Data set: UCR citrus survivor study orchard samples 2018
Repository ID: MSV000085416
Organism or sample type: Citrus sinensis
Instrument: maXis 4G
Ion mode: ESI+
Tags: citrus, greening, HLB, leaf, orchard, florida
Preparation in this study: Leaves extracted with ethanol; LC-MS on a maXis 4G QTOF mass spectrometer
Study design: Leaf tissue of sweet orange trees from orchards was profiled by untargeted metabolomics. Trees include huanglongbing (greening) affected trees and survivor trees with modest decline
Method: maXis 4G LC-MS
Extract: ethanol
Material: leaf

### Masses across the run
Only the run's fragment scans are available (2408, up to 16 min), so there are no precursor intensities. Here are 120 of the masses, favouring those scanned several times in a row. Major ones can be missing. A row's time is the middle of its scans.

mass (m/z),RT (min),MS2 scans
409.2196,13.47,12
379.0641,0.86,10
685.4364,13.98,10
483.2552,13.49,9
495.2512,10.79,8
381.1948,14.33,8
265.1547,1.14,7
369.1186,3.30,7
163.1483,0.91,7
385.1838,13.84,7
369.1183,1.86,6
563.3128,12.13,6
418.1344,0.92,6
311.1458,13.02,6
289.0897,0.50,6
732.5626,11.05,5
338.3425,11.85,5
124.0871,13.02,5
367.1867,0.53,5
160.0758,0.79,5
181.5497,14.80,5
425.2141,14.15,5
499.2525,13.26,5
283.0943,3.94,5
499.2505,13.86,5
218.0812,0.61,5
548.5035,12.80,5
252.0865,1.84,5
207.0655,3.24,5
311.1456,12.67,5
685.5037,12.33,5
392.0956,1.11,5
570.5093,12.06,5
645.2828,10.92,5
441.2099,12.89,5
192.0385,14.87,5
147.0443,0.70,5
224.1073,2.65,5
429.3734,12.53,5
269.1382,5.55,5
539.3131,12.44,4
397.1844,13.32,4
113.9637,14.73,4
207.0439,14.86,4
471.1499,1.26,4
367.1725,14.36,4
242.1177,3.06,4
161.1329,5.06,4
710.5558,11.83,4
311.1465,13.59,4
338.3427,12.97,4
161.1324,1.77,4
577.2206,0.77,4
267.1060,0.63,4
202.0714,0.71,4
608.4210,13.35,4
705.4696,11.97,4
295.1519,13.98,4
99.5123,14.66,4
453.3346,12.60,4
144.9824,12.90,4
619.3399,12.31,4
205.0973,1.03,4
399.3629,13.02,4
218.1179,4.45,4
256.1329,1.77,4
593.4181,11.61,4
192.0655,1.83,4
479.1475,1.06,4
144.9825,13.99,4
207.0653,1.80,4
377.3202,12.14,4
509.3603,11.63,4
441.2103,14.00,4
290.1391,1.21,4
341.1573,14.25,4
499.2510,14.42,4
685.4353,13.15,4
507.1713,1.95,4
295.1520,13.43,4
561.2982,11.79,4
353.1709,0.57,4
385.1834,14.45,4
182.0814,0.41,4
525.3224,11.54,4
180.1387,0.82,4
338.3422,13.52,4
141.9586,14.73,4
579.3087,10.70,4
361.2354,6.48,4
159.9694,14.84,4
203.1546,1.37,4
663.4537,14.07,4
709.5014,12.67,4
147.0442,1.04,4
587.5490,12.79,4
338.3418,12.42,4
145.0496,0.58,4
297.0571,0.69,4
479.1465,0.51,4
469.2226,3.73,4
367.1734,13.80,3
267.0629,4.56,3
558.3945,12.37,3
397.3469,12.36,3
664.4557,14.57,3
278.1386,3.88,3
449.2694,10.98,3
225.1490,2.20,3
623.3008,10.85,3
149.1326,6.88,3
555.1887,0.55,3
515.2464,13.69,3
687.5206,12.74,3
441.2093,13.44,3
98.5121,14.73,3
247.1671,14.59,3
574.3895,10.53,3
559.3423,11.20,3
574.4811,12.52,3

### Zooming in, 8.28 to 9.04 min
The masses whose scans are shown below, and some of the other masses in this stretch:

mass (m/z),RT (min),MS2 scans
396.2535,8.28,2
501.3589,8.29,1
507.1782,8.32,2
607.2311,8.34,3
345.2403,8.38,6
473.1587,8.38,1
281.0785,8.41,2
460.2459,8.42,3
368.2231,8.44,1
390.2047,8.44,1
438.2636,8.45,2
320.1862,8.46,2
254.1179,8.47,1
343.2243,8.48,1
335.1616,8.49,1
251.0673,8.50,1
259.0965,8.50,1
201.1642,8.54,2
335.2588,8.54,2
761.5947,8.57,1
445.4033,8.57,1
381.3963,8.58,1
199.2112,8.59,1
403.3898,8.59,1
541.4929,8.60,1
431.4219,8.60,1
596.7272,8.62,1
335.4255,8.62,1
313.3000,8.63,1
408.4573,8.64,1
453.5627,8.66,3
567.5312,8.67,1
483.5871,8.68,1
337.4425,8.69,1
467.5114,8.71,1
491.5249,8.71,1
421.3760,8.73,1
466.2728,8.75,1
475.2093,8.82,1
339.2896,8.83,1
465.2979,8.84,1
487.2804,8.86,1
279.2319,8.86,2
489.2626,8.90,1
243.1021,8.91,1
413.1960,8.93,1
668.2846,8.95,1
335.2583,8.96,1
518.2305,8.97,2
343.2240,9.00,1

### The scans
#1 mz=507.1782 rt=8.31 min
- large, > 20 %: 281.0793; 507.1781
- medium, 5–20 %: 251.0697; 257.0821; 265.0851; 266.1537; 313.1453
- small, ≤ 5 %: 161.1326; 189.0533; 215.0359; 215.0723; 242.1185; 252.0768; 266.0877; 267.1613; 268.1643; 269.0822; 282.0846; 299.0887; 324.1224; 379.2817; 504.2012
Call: Best ion formula, uncertain: C30H28NaO6+. A better scan would help confirm this.

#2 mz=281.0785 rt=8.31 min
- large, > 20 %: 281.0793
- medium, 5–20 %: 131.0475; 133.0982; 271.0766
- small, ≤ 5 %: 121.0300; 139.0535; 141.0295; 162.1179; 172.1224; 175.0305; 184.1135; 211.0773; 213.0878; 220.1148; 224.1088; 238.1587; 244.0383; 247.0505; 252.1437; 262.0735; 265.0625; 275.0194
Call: Best ion formula, uncertain: C15H14NaO4+.

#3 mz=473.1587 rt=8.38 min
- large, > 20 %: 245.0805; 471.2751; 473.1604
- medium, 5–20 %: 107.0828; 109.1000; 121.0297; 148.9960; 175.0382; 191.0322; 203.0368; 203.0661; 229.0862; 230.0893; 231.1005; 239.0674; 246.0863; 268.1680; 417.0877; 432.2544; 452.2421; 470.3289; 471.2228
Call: Best ion formula, uncertain: C28H25O7+. A better scan would help confirm this. (p = 0.78)

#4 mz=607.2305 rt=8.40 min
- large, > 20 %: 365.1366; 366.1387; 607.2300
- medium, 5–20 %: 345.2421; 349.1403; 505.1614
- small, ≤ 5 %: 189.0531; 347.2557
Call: Best ion formula, uncertain: C35H36NaO8+. (p = 0.68)

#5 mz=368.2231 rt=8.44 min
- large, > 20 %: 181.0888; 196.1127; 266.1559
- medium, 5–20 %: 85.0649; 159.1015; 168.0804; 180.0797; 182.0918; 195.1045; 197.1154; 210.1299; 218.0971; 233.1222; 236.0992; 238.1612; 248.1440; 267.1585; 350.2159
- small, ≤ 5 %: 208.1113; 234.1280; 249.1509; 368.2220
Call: Low-mass fragments fit 159.1015 C8H15O3+, 85.0649 C5H9O+.

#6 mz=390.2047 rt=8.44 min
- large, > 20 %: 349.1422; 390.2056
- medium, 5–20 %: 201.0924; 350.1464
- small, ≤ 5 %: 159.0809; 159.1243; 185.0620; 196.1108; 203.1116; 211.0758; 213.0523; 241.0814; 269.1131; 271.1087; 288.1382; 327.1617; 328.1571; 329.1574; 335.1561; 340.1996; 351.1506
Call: The ion is C23H29NNaO3+. This ion alone may not settle the call.

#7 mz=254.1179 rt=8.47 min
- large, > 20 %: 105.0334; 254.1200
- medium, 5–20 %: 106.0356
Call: Best ion formula, uncertain: C16H16NO2+. A better scan would help confirm this. (p = 0.81)

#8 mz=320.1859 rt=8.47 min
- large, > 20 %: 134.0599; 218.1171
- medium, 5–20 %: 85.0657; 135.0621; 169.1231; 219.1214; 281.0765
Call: Ion C18H26NO4+, likely [M+H]+ of C18H25NO4; structure open. A better scan would help confirm this. (p = 0.78)

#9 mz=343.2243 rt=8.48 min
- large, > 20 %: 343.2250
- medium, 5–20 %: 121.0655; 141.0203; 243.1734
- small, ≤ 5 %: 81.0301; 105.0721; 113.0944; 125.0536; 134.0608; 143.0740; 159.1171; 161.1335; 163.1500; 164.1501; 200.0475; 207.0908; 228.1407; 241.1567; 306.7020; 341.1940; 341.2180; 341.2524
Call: Best ion formula, uncertain: C20H32NaO3+.

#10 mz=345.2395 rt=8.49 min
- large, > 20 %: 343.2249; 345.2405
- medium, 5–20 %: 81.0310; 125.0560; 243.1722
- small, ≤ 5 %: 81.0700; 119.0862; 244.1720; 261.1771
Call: Assigned ions: 243.1722 C15H24NaO+, 81.0310 C3H6NaO+. The ion is C20H34NaO3+.

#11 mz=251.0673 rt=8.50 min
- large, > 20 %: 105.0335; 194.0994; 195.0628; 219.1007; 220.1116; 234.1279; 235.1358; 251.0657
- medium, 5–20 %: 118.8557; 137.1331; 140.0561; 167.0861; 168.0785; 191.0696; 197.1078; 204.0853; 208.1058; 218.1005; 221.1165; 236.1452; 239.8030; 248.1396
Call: Best ion formula, uncertain: C14H12NaO3+. A better scan would help confirm this.

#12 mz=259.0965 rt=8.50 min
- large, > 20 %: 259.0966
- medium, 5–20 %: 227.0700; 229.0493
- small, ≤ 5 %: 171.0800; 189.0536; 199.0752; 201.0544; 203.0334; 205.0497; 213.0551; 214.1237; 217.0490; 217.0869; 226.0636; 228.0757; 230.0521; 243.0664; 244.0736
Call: The ion is C15H15O4+. (p = 1.00)

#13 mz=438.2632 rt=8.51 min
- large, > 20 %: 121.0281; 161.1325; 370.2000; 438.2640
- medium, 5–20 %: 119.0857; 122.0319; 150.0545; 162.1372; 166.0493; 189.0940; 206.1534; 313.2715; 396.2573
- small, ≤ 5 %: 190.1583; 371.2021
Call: Precursor loses C5H8 to 370.2000. Best ion formula, uncertain: C27H36NO4+. A better scan would help confirm this. (p = 0.78)

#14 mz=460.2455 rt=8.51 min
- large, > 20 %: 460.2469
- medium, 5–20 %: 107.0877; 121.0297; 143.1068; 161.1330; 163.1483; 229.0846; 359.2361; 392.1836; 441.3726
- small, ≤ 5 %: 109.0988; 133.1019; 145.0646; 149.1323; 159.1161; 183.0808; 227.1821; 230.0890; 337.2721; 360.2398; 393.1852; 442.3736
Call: Precursor loses C5H8 to 392.1836. Best ion formula, uncertain: C27H35NNaO4+. This ion alone may not settle the call. (p = 0.74)

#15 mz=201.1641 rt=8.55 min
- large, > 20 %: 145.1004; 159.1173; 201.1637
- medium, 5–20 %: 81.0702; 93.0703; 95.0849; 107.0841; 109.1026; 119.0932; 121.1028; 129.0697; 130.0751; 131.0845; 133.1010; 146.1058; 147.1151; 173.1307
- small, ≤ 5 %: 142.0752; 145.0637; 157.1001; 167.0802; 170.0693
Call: The ion is C15H21+. (p = 1.00)

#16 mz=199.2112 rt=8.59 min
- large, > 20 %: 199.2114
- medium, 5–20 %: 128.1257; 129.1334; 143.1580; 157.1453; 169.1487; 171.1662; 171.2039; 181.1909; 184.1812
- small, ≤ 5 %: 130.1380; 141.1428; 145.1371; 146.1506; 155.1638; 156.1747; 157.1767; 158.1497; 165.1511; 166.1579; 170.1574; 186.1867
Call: No confident match or formula.

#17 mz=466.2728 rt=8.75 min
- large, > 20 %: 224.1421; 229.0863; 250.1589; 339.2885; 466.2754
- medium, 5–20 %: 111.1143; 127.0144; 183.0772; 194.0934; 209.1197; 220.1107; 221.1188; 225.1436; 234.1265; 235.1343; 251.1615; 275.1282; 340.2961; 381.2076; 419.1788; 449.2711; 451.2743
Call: Formula candidates: C24H40N3O4S+, score 0.08.

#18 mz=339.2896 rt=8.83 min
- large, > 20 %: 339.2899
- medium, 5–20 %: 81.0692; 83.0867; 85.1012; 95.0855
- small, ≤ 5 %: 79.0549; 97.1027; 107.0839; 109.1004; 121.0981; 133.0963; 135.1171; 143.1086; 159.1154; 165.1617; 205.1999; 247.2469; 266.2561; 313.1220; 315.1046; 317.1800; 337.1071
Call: The ion is C21H39O3+.

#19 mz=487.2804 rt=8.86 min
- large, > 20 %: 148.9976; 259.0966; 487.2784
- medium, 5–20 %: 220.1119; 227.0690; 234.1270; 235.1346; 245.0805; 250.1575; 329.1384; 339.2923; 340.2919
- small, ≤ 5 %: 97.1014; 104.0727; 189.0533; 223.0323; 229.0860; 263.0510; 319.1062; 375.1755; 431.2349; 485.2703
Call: The ion is C23H45NaO7P+. A better scan would help confirm this.

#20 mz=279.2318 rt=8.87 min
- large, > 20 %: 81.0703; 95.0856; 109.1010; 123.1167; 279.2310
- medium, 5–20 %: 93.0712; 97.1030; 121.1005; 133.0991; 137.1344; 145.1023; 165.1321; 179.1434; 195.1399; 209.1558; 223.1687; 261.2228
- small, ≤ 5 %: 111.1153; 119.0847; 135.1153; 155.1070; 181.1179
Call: Precursor loses C4H8 to 223.1687. Fragment formulas: 123.1167 C9H15+, 109.1010 C8H13+, 81.0703 C6H9+. Probably FA 18:3, C18H30O2, as [M+H]+. (p = 0.80)

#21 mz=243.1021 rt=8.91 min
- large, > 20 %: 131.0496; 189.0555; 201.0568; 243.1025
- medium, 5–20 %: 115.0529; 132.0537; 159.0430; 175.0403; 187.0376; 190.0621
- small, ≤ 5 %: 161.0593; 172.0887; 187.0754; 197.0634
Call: Precursor loses C5H8 to 175.0403. The ion is C15H15O3+. A better scan would help confirm this. (p = 0.98).
Ranked candidates:
- Auraptenol, C=C(C)C(O)Cc1c(OC)ccc2ccc(=O)oc12 as [M+H-H2O]+ (0.13)
- Meranzin, COc1ccc2ccc(=O)oc2c1CC(O)C(C)(C)O as [M+H-2H2O]+ (0.06)
- Micromarin F, COc1ccc2ccc(=O)oc2c1CC=C(C)CO as [M+H-H2O]+ (0.05)
- other (0.76)

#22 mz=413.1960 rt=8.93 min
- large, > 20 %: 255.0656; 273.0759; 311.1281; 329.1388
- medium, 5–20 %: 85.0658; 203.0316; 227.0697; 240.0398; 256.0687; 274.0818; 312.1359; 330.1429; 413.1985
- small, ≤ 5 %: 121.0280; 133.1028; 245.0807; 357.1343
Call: The ion is C24H29O6+. (p = 0.96)

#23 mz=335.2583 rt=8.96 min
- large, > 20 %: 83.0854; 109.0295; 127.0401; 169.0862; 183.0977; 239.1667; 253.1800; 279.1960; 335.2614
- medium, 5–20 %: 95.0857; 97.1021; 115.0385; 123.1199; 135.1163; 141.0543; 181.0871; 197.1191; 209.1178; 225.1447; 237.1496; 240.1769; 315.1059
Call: Precursor loses C4H8 to 279.1960. Low-mass fragments fit 135.1163 C10H15+, 115.0385 C5H7O3+, 95.0857 C7H11+, 83.0854 C6H11+.

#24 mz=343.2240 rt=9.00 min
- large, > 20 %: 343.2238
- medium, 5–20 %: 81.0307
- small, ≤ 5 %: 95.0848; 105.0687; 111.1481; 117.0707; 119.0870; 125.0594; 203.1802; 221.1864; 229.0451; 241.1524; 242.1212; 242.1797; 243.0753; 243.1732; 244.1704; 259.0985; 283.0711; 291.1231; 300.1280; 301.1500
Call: Fragments: 243.1732 C17H23O+, 125.0594 C7H9O2+, 95.0848 C7H11+, 81.0307 C3H6NaO+. Best ion formula, uncertain: C20H32NaO3+.

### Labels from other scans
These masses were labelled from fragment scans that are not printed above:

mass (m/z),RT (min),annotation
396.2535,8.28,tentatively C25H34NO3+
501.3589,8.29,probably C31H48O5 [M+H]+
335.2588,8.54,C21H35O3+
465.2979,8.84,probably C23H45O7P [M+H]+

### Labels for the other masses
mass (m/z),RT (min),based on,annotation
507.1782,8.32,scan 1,tentatively C30H28NaO6+
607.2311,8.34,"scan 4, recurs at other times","tentatively C35H36NaO8+ (perhaps background, or a peak's tail)"
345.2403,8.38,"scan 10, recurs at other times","probably C20H34NaO3+ (perhaps background, or a peak's tail)"
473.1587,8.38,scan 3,tentatively C28H25O7+
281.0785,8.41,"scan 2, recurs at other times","tentatively C15H14NaO4+ (perhaps background, or a peak's tail)"
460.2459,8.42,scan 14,tentatively C27H35NNaO4+
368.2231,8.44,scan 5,unknown
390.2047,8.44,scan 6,probably C23H29NNaO3+
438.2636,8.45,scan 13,tentatively C27H36NO4+
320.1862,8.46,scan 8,probably C18H25NO4 [M+H]+
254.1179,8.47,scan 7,tentatively C16H16NO2+
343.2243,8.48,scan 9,tentatively C20H32NaO3+
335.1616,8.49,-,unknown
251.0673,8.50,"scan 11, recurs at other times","tentatively C14H12NaO3+ (perhaps background, or a peak's tail)"
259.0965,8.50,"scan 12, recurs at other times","C15H15O4+ (perhaps background, or a peak's tail)"
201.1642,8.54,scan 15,C15H21+
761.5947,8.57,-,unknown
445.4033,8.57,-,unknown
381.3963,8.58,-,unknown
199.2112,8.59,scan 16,unknown
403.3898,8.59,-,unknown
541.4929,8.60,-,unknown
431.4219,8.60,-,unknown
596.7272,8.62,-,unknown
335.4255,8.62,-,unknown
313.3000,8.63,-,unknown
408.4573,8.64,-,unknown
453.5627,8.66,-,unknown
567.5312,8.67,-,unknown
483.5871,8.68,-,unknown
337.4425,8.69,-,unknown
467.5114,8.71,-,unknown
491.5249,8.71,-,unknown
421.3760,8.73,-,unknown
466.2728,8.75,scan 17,unknown
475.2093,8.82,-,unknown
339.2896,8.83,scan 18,probably C21H39O3+
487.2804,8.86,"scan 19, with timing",probably [M+Na]+ of the molecule that gives 465.2979 (C23H45O7P)
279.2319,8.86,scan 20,"likely FA 18:3, C18H30O2 [M+H]+"
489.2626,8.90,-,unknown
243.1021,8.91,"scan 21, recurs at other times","probably C15H15O3+ (perhaps background, or a peak's tail)"
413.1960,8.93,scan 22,C24H29O6+
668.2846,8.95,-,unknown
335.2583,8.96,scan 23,unknown
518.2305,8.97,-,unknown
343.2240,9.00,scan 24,tentatively C20H32NaO3+

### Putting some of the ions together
- At 8.84 min, 2 masses probably come from one molecule, C23H45O7P: 465.2979 [M+H]+ and 487.2804 [M+Na]+.